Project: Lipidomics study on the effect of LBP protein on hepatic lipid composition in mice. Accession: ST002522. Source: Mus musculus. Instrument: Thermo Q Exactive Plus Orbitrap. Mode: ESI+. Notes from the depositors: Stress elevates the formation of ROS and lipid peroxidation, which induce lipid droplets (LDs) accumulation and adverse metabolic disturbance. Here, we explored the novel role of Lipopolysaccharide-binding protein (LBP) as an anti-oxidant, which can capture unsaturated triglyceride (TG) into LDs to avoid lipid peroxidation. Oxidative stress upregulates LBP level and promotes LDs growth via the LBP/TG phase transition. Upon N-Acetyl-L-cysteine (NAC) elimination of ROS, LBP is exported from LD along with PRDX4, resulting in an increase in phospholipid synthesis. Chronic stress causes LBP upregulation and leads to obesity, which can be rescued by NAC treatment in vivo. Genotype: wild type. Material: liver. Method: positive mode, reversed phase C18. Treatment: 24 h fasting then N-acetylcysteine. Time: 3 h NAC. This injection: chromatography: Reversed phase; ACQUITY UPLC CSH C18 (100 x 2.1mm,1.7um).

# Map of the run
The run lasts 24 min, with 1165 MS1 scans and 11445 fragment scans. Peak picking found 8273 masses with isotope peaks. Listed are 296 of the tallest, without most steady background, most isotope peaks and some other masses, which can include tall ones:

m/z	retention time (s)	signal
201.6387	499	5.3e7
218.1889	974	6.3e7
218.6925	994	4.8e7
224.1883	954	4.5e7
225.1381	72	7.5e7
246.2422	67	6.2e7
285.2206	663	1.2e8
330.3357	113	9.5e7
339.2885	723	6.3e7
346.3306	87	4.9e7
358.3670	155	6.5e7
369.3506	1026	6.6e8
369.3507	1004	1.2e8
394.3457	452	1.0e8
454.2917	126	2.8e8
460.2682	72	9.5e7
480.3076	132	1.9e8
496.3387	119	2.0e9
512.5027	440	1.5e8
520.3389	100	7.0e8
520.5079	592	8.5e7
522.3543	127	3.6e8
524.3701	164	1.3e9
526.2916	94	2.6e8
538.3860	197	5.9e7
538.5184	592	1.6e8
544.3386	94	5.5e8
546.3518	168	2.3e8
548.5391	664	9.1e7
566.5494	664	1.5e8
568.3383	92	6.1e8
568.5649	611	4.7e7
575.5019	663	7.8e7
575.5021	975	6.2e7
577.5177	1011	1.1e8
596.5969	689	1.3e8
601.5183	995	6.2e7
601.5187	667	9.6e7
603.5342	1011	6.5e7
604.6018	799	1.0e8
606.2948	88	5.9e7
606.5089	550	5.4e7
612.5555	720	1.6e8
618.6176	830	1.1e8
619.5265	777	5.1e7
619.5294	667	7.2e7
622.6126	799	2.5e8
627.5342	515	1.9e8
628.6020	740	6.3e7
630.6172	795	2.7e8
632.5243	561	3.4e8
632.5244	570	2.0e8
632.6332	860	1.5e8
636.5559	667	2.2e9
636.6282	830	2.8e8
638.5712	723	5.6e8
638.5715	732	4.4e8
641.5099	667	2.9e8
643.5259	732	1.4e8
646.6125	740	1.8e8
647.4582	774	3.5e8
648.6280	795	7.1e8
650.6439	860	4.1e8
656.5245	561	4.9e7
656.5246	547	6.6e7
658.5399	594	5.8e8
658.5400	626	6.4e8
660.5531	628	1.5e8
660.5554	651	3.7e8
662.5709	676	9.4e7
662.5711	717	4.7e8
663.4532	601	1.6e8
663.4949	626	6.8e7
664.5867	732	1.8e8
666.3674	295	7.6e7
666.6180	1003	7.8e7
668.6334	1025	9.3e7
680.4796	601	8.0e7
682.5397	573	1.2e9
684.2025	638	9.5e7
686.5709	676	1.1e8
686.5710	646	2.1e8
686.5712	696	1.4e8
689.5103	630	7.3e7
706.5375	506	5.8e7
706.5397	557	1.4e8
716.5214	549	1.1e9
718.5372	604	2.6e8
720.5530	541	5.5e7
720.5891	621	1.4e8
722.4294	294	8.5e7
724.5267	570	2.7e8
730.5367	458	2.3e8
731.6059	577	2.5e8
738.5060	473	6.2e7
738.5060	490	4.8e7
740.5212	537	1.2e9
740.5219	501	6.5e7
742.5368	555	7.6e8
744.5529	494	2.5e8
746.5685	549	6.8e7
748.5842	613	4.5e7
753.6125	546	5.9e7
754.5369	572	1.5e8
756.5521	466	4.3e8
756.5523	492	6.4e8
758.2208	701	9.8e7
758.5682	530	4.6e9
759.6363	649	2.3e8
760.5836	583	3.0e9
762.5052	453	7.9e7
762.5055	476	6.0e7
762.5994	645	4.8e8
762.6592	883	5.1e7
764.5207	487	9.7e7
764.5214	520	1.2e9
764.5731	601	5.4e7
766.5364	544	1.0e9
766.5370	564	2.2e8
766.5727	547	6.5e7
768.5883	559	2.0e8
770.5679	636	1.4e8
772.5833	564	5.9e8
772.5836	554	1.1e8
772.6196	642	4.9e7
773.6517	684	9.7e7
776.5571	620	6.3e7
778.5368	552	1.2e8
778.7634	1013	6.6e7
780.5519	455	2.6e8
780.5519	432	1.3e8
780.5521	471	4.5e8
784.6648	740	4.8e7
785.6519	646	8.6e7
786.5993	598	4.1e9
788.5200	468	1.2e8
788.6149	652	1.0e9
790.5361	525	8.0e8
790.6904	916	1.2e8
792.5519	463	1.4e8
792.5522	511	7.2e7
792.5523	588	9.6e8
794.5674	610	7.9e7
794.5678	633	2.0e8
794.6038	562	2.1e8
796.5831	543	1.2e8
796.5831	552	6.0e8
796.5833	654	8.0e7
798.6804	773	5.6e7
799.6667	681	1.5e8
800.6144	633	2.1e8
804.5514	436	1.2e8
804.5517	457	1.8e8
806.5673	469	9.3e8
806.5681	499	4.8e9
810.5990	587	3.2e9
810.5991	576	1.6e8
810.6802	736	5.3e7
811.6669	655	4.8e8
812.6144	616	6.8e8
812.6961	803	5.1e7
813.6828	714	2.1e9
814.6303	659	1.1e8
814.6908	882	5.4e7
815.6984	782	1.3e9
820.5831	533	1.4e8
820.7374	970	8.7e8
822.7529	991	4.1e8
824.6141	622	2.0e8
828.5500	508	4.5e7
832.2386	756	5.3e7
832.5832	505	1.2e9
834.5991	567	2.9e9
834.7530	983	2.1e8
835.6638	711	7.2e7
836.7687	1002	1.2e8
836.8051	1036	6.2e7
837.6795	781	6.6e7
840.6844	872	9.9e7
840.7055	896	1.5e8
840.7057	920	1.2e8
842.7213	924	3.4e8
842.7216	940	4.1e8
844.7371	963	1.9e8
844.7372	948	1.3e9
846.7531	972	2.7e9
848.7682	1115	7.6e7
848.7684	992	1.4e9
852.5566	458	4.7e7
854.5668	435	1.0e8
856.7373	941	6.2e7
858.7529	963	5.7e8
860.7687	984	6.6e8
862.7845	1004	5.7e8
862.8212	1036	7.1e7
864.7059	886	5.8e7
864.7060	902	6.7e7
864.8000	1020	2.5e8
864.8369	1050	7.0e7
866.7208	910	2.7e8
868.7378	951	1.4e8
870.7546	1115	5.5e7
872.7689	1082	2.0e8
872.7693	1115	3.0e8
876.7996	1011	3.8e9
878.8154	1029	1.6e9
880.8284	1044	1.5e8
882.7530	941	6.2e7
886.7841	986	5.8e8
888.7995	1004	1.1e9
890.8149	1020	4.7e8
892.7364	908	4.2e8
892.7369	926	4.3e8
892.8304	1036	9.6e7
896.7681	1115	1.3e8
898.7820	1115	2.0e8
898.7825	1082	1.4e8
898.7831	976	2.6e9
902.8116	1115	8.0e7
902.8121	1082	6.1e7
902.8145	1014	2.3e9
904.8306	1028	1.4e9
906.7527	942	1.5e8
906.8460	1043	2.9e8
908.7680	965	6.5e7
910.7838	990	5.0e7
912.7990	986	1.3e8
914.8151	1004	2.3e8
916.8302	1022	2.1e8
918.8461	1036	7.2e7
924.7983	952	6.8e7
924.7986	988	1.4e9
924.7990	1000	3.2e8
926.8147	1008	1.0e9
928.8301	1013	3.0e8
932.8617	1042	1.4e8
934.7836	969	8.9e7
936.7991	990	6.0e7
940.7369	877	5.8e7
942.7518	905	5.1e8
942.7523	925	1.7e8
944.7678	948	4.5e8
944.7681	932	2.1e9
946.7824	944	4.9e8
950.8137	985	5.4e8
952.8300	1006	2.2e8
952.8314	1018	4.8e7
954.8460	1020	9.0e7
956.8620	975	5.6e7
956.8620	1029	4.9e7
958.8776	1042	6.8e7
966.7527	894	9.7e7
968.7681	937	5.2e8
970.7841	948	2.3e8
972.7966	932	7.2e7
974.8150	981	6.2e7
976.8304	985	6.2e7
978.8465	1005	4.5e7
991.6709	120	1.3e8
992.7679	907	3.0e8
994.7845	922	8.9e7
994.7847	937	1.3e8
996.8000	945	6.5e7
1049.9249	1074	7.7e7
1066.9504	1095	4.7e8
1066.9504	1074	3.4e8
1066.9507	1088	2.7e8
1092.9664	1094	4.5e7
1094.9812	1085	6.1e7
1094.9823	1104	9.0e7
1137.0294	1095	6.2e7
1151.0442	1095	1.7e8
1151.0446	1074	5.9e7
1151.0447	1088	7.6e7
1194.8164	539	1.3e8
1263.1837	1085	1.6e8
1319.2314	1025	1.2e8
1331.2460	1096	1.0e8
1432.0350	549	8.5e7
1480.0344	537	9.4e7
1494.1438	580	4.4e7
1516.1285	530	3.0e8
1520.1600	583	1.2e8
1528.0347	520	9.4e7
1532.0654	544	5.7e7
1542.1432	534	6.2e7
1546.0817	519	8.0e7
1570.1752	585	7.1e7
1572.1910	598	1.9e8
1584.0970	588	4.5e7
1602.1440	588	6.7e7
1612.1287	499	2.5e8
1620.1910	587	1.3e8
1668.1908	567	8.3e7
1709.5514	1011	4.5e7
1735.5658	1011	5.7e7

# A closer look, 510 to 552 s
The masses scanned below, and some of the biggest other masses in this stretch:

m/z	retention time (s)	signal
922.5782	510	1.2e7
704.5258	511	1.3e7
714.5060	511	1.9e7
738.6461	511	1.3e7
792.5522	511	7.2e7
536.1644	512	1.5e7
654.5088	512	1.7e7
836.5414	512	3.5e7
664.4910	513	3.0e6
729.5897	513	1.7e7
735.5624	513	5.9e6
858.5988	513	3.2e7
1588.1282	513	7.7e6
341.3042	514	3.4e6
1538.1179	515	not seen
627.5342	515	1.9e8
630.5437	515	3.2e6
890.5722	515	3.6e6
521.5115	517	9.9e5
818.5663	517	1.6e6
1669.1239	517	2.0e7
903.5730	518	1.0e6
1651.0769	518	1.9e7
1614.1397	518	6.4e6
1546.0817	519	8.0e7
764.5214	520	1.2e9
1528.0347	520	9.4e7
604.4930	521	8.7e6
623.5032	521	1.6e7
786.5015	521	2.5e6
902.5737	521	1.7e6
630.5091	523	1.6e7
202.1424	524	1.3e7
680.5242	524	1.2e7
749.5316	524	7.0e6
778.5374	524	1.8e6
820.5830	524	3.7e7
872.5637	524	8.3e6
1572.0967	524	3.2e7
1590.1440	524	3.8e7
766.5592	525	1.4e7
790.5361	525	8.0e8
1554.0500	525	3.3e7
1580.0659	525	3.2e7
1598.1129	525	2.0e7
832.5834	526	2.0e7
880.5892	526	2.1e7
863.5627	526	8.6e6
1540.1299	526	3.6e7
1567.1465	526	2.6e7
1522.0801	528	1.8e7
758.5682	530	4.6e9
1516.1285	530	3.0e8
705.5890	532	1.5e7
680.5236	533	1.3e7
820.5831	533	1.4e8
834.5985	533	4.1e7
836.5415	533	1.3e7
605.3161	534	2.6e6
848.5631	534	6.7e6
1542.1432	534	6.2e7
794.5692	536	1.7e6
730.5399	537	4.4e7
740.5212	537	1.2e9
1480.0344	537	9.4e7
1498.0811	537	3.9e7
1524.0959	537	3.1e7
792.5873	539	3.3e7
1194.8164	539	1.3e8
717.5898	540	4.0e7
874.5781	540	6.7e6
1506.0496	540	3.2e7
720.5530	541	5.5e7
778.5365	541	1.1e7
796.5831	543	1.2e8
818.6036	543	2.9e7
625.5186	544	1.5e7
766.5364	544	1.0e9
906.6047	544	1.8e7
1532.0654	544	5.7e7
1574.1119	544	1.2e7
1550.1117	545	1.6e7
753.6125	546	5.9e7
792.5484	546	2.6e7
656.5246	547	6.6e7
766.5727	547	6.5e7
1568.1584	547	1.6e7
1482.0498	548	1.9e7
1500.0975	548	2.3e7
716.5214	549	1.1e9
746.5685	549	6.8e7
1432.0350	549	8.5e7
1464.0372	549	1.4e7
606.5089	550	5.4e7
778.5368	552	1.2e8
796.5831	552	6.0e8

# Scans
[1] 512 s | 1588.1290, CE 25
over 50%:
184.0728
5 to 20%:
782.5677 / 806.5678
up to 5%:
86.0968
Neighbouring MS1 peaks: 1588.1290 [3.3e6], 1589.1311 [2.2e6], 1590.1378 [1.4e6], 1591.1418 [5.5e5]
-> Best ion formula, uncertain: C90H161N2O16P2+.
Fragment ions: 86.0968: C5H12N+ | 184.0728: C5H15NO4P+

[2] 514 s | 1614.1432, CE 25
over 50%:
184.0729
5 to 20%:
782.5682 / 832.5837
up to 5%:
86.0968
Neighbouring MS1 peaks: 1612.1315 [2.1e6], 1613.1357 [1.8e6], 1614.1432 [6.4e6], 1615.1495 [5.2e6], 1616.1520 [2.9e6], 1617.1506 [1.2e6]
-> Best ion formula, uncertain: C90H164N2NaO16P2+.
Fragment ions: 86.0968: C5H12N+

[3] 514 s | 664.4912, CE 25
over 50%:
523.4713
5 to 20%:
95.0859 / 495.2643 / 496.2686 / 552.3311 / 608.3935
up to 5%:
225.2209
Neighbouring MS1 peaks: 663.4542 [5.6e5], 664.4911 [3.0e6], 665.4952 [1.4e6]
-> [M+H]+ of PE 30:0, C35H70NO8P (rule-based lipid annotation).
Fragment ions: 95.0859: C7H11+ | 225.2209: C15H29O+ | 523.4713: C33H63O4+ (C2H8NO4P lost)

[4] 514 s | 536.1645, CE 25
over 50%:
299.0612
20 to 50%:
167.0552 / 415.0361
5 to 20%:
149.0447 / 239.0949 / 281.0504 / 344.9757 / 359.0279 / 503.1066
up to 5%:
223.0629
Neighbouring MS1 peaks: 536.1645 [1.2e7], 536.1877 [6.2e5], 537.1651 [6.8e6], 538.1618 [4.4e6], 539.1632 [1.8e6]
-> Likely siloxane background ion. Confidence 0.95.

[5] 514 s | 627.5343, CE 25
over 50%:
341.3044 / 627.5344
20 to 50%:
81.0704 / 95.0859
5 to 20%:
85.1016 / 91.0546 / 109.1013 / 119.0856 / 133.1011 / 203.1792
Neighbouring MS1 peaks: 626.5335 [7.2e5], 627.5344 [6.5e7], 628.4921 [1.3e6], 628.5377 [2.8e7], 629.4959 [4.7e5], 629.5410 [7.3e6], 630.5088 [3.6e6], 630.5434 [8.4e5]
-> Composition C41H71O4+; not identified further. Confidence 0.96. Likely class: Glycerolipids.
Fragment ions: 81.0704: C6H9+ | 85.1016: C6H13+ | 91.0546: C7H7+ | 95.0859: C7H11+ | 109.1013: C8H13+ | 119.0856: C9H11+ | 133.1011: C10H13+ | 203.1792: C15H23+ | 341.3044: C21H41O3+ | 627.5344: precursor

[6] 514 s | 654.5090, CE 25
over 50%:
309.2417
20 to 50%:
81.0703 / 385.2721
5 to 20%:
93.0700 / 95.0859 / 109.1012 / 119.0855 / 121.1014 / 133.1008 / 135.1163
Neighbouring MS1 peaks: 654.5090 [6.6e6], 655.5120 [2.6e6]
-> Ion C41H68NO5+, likely [M+NH4]+ of C41H64O5; structure open. Confidence 0.98.
Fragment ions: 81.0703: C6H9+ | 93.0700: C7H9+ | 95.0859: C7H11+ | 109.1012: C8H13+ | 119.0855: C9H11+ | 121.1014: C9H13+ | 133.1008: C10H13+ | 135.1163: C10H15+ | 309.2417: C19H33O3+

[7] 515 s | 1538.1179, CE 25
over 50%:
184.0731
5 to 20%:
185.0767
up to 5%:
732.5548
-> Likely the lipid PC 34:2 (C42H80NO8P, [2M+Na]+). Another ion of the same compound would help confirm this. Confidence 0.87.

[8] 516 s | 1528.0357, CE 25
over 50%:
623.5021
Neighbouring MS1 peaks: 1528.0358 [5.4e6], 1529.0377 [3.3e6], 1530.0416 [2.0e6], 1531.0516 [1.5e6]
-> Composition C86H149N2O16P2+; not identified further. Another ion of the same compound would help confirm this. Some main peaks are unassigned, so the spectrum may be mixed.

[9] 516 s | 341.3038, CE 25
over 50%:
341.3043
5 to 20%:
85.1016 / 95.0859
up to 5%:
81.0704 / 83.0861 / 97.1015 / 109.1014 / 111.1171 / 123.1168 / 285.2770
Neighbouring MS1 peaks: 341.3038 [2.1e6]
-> [M+H-H2O]+ of MG 18:0, C21H42O4. Confidence 0.90.
Fragment ions: 81.0704: C6H9+ | 83.0861: C6H11+ | 85.1016: C6H13+ | 95.0859: C7H11+ | 97.1015: C7H13+ | 109.1014: C8H13+ | 111.1171: C8H15+ | 123.1168: C9H15+ | 341.3043: precursor

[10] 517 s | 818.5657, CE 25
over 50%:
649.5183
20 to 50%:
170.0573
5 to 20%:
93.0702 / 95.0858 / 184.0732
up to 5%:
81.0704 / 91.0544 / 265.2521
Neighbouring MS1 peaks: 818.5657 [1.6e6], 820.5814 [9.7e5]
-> Ion C47H81NO8P+, likely [M+H]+ of C47H80NO8P; structure open. Confidence 0.97. Likely class: Glycerophospholipids.
Fragment ions: 81.0704: C6H9+ | 91.0544: C7H7+ | 93.0702: C7H9+ | 95.0858: C7H11+ | 170.0573: C4H13NO4P+ | 184.0732: C5H15NO4P+ | 265.2521: C18H33O+

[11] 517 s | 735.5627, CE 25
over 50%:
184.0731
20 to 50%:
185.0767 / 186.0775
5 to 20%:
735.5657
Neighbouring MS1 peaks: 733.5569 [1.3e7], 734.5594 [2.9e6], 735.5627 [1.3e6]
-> Candidate ion formulas, none certain: C39H80N2O8P+, score 0.62. If right, neutral C39H79N2O8P, [M+H]+. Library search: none.

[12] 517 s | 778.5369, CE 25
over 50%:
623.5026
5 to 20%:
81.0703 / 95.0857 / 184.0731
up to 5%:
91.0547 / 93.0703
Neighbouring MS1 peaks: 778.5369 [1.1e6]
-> Composition C44H77NO8P+; not identified further. Confidence 0.97.
Fragment ions: 81.0703: C6H9+ | 91.0547: C7H7+ | 93.0703: C7H9+ | 95.0857: C7H11+ | 184.0731: C5H15NO4P+

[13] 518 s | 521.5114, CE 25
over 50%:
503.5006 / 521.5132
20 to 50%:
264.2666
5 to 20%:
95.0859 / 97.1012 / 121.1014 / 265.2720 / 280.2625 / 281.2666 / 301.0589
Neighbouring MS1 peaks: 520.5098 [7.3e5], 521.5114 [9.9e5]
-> Composition C34H66NO2+; not identified further. What was isolated is the M+1 isotope of that ion.

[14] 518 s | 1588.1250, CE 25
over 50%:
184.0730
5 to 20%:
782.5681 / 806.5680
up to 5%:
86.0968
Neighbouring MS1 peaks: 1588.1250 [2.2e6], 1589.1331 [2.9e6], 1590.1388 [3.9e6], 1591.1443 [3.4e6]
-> Best ion formula, uncertain: C90H161N2O16P2+.
Fragment ions: 86.0968: C5H12N+ | 184.0730: C5H15NO4P+

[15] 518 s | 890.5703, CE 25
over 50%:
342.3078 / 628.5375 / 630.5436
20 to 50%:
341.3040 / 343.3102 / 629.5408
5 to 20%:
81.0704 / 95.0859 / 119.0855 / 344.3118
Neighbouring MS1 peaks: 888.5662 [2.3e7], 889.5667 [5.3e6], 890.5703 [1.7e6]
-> Composition C46H85NO13P+; not identified further. Confidence 0.92. Likely class: Glycerophospholipids. This scan alone may not settle the call.
Fragment ions: 81.0704: C6H9+ | 95.0859: C7H11+ | 119.0855: C9H11+

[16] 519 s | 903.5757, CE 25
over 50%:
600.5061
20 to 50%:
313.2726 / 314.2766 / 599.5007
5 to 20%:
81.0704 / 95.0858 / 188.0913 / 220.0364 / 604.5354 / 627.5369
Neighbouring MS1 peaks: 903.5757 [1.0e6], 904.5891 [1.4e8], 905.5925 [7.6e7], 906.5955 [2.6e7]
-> Ion C47H85NO13P+, likely [M+H]+ of C47H84NO13P; structure open. Confidence 0.91. Likely class: Glycerophospholipids. What was isolated is the M+1 isotope of that ion.

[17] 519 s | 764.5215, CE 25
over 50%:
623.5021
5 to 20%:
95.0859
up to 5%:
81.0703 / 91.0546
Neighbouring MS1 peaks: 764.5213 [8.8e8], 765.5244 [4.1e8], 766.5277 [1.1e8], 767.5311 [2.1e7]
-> PE 38:6, C43H74NO8P, [M+H]+; phosphatidylethanolamine by its class-specific fragments. Only the total of carbons and double bonds is known.
Fragment ions: 81.0703: C6H9+ | 91.0546: C7H7+ | 95.0859: C7H11+

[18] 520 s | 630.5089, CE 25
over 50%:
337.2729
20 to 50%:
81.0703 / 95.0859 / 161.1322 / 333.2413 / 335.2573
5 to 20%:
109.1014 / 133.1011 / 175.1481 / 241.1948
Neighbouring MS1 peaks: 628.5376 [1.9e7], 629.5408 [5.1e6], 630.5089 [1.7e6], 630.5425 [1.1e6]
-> Level 3: DG 36:6 | C39H64O5 | [M+NH4]+.
Fragment ions: 81.0703: C6H9+ | 95.0859: C7H11+ | 109.1014: C8H13+ | 133.1011: C10H13+ | 161.1322: C12H17+ | 175.1481: C13H19+ | 241.1948: C18H25+ | 335.2573: C21H35O3+

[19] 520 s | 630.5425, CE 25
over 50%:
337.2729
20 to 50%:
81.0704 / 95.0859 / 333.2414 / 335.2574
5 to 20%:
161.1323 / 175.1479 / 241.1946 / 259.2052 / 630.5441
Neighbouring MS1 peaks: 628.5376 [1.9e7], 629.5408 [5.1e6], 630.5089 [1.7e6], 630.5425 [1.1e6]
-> Elutes with scan 15, whose fragments include this mass, so it may be a piece broken off in the ion source. Going by this scan only: Low-mass fragments fit 161.1323 C12H17+, 95.0859 C7H11+, 81.0704 C6H9+. Candidate ion formulas, none certain: C40H72NO4+, score 0.30. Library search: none. The spectrum may be mixed.

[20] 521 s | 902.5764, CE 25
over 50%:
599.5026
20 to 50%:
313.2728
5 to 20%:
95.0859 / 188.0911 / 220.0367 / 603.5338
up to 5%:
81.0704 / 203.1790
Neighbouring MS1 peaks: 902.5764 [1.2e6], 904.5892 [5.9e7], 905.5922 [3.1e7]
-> Ion C47H85NO13P+, likely [M+H]+ of C47H84NO13P; structure open. Confidence 0.93.
Structure candidates for C47H84NO13P [M+H]+, most likely first: CCCCCC=CCC=CCCCCCCCC(=O)OCC(COP(=O)(O)OCCNCC1(O)OCC(O)C(O)C1O)OC(=O)CCCCCCCC=CCC=CCCCCC (in silico): 16% | something else: 84%
Fragment ions: 81.0704: C6H9+ | 95.0859: C7H11+ | 203.1790: C15H23+ | 220.0367: C7H11NO5P+ | 599.5026: C39H67O4+ | 603.5338: C39H71O4+

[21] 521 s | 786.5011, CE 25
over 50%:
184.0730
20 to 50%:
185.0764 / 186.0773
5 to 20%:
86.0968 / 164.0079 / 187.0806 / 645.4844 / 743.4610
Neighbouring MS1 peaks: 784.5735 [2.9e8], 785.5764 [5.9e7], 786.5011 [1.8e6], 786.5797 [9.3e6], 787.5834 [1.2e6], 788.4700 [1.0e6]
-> Elutes with scan 17, and together they fit one molecule, C43H74NO8P, as [M+H]+ there and [M+Na]+ here. The ion is then C43H74NNaO8P+.
Fragment ions: 86.0968: C5H12N+ | 164.0079: C2H8NNaO4P+ | 186.0773: C8H12NO4+ | 743.4610: C41H69NaO8P+ (C2H5N lost)

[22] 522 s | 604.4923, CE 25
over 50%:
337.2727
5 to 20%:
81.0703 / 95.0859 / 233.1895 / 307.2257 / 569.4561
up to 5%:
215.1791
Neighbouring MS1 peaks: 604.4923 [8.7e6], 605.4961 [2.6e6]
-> diacylglycerol; DG 16:3_18:2; C37H62O5; [M+NH4]+.
Fragment ions: 81.0703: C6H9+ | 95.0859: C7H11+ | 215.1791: C16H23+ | 233.1895: C16H25O+ | 569.4561: C37H61O4+ (H2O + NH3 lost)

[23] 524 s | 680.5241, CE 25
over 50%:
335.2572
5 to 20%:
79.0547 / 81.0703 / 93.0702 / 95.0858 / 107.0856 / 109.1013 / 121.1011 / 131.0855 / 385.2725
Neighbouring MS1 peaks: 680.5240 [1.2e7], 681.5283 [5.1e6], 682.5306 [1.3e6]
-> Lipid: DG 18:3_22:6 (C43H66O5, [M+NH4]+). Double-bond positions are not determined.
Fragment ions: 79.0547: C6H7+ | 81.0703: C6H9+ | 93.0702: C7H9+ | 95.0858: C7H11+ | 107.0856: C8H11+ | 109.1013: C8H13+ | 121.1011: C9H13+ | 131.0855: C10H11+

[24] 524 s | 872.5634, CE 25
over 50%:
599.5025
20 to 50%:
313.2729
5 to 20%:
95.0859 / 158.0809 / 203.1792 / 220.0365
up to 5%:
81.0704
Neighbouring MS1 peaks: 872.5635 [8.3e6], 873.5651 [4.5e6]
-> Ion C46H83NO12P+, likely [M+H]+ of C46H82NO12P; structure open. Confidence 0.93. Likely class: Glycerophospholipids.
Fragment ions: 81.0704: C6H9+ | 95.0859: C7H11+ | 158.0809: C7H12NO3+ | 203.1792: C15H23+ | 220.0365: C7H11NO5P+ | 599.5025: C39H67O4+

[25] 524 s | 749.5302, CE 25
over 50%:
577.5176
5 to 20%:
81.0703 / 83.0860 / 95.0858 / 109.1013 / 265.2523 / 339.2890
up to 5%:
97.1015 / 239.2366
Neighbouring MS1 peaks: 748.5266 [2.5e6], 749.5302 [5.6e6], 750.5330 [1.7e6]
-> Ion C40H78O10P+, likely [M+H]+ of C40H77O10P; structure open. Confidence 0.96.
Fragment ions: 81.0703: C6H9+ | 83.0860: C6H11+ | 95.0858: C7H11+ | 97.1015: C7H13+ | 109.1013: C8H13+ | 239.2366: C16H31O+ | 265.2523: C18H33O+ | 339.2890: C21H39O3+ | 577.5176: C37H69O4+ (C3H9O6P lost)

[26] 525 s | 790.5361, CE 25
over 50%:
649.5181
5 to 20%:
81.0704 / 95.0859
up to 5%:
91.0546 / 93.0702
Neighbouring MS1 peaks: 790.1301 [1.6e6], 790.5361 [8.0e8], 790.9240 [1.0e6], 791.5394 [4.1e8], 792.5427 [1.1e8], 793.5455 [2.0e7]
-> [M+H]+ of PE 40:7, C45H76NO8P (rule-based lipid annotation). Sum composition; the individual chains are not resolved.
Fragment ions: 81.0704: C6H9+ | 91.0546: C7H7+ | 93.0702: C7H9+ | 95.0859: C7H11+

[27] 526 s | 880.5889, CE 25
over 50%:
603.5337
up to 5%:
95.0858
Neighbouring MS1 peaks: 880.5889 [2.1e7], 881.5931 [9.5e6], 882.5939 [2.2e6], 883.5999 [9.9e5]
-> phosphatidylinositol; PI 36:2; C45H83O13P; [M+NH4]+.
Fragment ions: 95.0858: C7H11+ | 603.5337: C39H71O4+

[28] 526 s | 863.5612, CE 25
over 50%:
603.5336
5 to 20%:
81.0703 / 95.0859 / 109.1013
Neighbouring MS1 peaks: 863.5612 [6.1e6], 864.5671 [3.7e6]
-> Appears at about the same time as scan 27, and together they fit one molecule, C45H83O13P, as [M+NH4]+ there and [M+H]+ here. That would make the ion C45H84O13P+.
Fragment ions: 81.0703: C6H9+ | 95.0859: C7H11+ | 109.1013: C8H13+ | 603.5336: C39H71O4+

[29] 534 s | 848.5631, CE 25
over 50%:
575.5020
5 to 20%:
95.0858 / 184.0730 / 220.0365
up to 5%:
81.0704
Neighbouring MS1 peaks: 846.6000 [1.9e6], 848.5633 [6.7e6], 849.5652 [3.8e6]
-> Composition C44H83NO12P+; not identified further. Confidence 0.96. Likely class: Glycerophospholipids.
Fragment ions: 81.0704: C6H9+ | 95.0858: C7H11+ | 184.0730: C5H15NO4P+ | 220.0365: C7H11NO5P+ | 575.5020: C37H67O4+

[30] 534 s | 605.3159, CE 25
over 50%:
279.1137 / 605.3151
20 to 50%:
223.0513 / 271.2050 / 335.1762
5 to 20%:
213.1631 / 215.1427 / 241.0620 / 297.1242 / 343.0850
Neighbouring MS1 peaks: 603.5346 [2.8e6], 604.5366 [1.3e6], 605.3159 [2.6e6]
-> Tentative: Bis (2,4-di-tert-butylphenyl) pentaerythritol diphosphite (C33H50O6P2, [M+H]+), CC(C)(C)c1ccc(OP2OCC3(CO2)COP(Oc2ccc(C(C)(C)C)cc2C(C)(C)C)OC3)c(C(C)(C)C)c1, or a close isomer.
Fragment ions: 215.1427: C15H19O+ | 223.0513: C11H12O3P+ | 271.2050: C19H27O+ | 279.1137: C8H25O6P2+ | 335.1762: C12H33O6P2+ | 605.3151: precursor

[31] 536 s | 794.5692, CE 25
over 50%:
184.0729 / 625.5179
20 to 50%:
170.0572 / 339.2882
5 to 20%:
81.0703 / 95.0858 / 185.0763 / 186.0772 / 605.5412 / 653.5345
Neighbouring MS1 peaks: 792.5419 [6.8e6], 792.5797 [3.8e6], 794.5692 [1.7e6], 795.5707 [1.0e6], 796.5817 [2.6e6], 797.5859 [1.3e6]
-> Composition C45H81NO8P+; not identified further. Confidence 0.97. Likely class: Glycerophospholipids. This scan alone may not settle the call.
Fragment ions: 81.0703: C6H9+ | 95.0858: C7H11+ | 170.0572: C4H13NO4P+ | 184.0729: C5H15NO4P+

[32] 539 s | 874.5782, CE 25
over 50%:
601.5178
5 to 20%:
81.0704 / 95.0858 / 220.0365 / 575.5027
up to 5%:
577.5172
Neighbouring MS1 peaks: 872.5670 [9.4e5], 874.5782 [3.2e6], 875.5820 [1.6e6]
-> Low-mass fragments fit 95.0858 C7H11+, 81.0704 C6H9+. No confident formula. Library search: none.

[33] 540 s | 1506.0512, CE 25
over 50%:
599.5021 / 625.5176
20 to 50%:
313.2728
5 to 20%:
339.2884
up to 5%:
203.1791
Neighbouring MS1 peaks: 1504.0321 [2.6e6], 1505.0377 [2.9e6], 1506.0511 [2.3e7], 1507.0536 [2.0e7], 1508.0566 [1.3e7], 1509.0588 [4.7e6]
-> Best ion formula, uncertain: C82H152N2NaO16P2+. Another ion of the same compound would help confirm this. Some main peaks are unassigned, so the spectrum may be mixed.

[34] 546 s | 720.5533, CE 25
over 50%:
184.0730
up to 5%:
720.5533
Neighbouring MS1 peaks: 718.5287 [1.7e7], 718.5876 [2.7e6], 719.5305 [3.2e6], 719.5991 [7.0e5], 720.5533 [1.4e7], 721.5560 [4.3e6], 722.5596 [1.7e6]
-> Composition C39H79NO8P+; not identified further. Confidence 1.00. Likely class: Glycerophospholipids.
Fragment ions: 184.0730: C5H15NO4P+ | 720.5533: precursor

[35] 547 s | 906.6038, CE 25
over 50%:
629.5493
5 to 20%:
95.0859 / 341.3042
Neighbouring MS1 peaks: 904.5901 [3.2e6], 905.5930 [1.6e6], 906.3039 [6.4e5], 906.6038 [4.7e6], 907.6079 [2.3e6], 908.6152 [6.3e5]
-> [M+NH4]+ of PI 38:3, C47H85O13P (rule-based lipid annotation).
Fragment ions: 95.0859: C7H11+ | 341.3042: C21H41O3+ | 629.5493: C41H73O4+

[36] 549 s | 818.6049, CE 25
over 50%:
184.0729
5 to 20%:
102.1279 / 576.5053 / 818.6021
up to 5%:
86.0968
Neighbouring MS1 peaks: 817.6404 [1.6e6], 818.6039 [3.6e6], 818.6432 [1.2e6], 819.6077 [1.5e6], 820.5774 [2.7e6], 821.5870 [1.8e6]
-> Lipid: PC O-40:7 (C48H84NO7P, [M+H]+). Sum composition; the individual chains are not resolved.
Fragment ions: 86.0968: C5H12N+ | 102.1279: C6H16N+ | 184.0729: C5H15NO4P+ | 818.6021: precursor

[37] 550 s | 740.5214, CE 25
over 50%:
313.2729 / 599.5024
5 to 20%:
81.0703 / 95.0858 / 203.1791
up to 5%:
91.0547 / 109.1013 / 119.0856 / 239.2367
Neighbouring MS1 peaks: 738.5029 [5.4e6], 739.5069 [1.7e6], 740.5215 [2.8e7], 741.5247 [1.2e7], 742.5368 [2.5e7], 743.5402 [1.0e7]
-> Fragments are those of a phosphatidylethanolamine. Mass fits PE 36:4, C41H74NO8P, as [M+H]+.
Fragment ions: 81.0703: C6H9+ | 91.0547: C7H7+ | 95.0858: C7H11+ | 109.1013: C8H13+ | 119.0856: C9H11+ | 203.1791: C15H23+ | 239.2367: C16H31O+ | 599.5024: C39H67O4+ (C2H8NO4P lost)

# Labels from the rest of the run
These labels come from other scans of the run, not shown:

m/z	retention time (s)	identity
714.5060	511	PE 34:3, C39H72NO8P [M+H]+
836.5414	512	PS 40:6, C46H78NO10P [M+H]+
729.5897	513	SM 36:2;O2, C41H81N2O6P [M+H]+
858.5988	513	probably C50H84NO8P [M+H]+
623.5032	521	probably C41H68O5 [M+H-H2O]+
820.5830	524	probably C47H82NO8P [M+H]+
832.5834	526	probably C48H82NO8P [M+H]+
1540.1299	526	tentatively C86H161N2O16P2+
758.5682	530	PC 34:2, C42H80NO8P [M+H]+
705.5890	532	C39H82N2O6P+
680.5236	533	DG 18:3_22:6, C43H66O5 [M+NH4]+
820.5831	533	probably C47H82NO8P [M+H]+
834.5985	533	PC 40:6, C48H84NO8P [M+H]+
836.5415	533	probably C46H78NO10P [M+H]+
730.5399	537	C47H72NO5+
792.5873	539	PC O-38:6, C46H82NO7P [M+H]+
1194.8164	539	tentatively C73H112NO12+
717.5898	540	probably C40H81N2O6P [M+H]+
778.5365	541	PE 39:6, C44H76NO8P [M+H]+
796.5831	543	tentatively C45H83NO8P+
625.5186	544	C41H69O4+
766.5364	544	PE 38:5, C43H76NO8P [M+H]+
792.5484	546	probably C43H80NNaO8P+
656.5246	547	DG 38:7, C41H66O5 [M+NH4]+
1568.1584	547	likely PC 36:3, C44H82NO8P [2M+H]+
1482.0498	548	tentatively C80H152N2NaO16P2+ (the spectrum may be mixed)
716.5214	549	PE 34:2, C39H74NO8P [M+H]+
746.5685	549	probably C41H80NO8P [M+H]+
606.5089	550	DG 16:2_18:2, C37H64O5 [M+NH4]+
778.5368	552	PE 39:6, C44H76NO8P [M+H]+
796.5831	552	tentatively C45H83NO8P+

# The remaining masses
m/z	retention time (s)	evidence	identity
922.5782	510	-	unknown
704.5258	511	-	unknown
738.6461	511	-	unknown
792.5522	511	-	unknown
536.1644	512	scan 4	probably a siloxane background ion
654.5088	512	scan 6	probably C41H64O5 [M+NH4]+
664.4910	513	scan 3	PE 30:0, C35H70NO8P [M+H]+
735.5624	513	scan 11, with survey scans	probably an isotope peak of 732.5526
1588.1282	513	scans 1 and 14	tentatively C90H161N2O16P2+
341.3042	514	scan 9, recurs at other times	MG 18:0, C21H42O4 [M+H-H2O]+ (perhaps background, or a peak's tail)
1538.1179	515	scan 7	likely PC 34:2, C42H80NO8P [2M+Na]+ (not in the survey scan, so doubtful)
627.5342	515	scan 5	C41H71O4+
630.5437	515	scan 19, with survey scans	probably an isotope peak of 627.5342
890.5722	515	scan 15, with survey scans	probably an isotope peak of 887.5627, and not the ion that its scan alone suggests
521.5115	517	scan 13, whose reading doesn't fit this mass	unknown
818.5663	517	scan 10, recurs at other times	probably C47H80NO8P [M+H]+ (perhaps background, or a peak's tail)
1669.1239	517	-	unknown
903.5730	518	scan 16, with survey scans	probably an isotope peak of 902.5737
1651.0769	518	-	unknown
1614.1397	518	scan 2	tentatively C90H164N2NaO16P2+
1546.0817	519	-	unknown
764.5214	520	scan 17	PE 38:6, C43H74NO8P [M+H]+
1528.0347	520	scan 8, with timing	probably [2M+H]+ of the molecule that gives 764.5214 (PE 38:6)
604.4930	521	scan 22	DG 16:3_18:2, C37H62O5 [M+NH4]+
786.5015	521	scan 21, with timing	probably [M+Na]+ of the molecule that gives 764.5214 (PE 38:6)
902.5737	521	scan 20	probably C47H84NO13P [M+H]+
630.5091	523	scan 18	DG 36:6, C39H64O5 [M+NH4]+
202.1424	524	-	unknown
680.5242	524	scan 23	DG 18:3_22:6, C43H66O5 [M+NH4]+
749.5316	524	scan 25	probably C40H77O10P [M+H]+
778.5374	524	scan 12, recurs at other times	C44H77NO8P+ (perhaps background, or a peak's tail)
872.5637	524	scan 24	probably C46H82NO12P [M+H]+
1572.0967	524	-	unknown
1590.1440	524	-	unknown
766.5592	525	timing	probably [M+NH4]+ of the molecule that gives 749.5316 (C40H77O10P)
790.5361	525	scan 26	PE 40:7, C45H76NO8P [M+H]+
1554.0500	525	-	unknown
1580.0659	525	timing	probably [2M+H]+ of the molecule that gives 790.5361 (PE 40:7)
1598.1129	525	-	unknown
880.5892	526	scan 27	PI 36:2, C45H83O13P [M+NH4]+
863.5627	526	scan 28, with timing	probably [M+H]+ of the molecule that gives 880.5892 (PI 36:2)
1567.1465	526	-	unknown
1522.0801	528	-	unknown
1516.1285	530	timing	probably [2M+H]+ of the molecule that gives 758.5682 (PC 34:2)
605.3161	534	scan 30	tentatively Bis (2,4-di-tert-butylphenyl) pentaerythritol diphosphite or an isomer, C33H50O6P2 [M+H]+, usually a lab contaminant
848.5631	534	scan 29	C44H83NO12P+
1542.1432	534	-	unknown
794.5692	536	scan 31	probably C45H81NO8P+
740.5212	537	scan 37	PE 36:4, C41H74NO8P [M+H]+
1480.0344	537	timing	probably [2M+H]+ of the molecule that gives 740.5212 (PE 36:4)
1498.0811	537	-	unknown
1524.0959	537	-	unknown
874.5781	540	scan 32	unknown
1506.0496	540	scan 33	tentatively C82H152N2NaO16P2+ (the spectrum may be mixed)
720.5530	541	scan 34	C39H79NO8P+
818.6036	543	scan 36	PC O-40:7, C48H84NO7P [M+H]+
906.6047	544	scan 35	PI 38:3, C47H85O13P [M+NH4]+
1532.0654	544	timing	probably [2M+H]+ of the molecule that gives 766.5364 (PE 38:5)
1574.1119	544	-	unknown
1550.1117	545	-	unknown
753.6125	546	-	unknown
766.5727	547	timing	probably [M+H-H2O]+ of the molecule that gives 1568.1584 (likely PC 36:3)
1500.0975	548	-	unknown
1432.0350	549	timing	probably [2M+H]+ of the molecule that gives 716.5214 (PE 34:2)
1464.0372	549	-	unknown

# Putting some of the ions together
- At 520 s, 3 masses probably come from one molecule, PE 38:6 (C43H74NO8P): 764.5214 [M+H]+, 786.5015 [M+Na]+ and 1528.0347 [2M+H]+.
- At 524 s, 2 masses probably come from one molecule, C40H77O10P: 749.5316 [M+H]+ and 766.5592 [M+NH4]+.
- At 525 s, 2 masses probably come from one molecule, PE 40:7 (C45H76NO8P): 790.5361 [M+H]+ and 1580.0659 [2M+H]+.
- At 526 s, 2 masses probably come from one molecule, PI 36:2 (C45H83O13P): 880.5892 [M+NH4]+ and 863.5627 [M+H]+.
- At 530 s, 2 masses probably come from one molecule, PC 34:2 (C42H80NO8P): 758.5682 [M+H]+ and 1516.1285 [2M+H]+.
- At 537 s, 2 masses probably come from one molecule, PE 36:4 (C41H74NO8P): 740.5212 [M+H]+ and 1480.0344 [2M+H]+.
- At 544 s, 2 masses probably come from one molecule, PE 38:5 (C43H76NO8P): 766.5364 [M+H]+ and 1532.0654 [2M+H]+.
- At 547 s, 2 masses probably come from one molecule, likely PC 36:3 (C44H82NO8P): 1568.1584 [2M+H]+ and 766.5727 [M+H-H2O]+.
- At 549 s, 2 masses probably come from one molecule, PE 34:2 (C39H74NO8P): 716.5214 [M+H]+ and 1432.0350 [2M+H]+.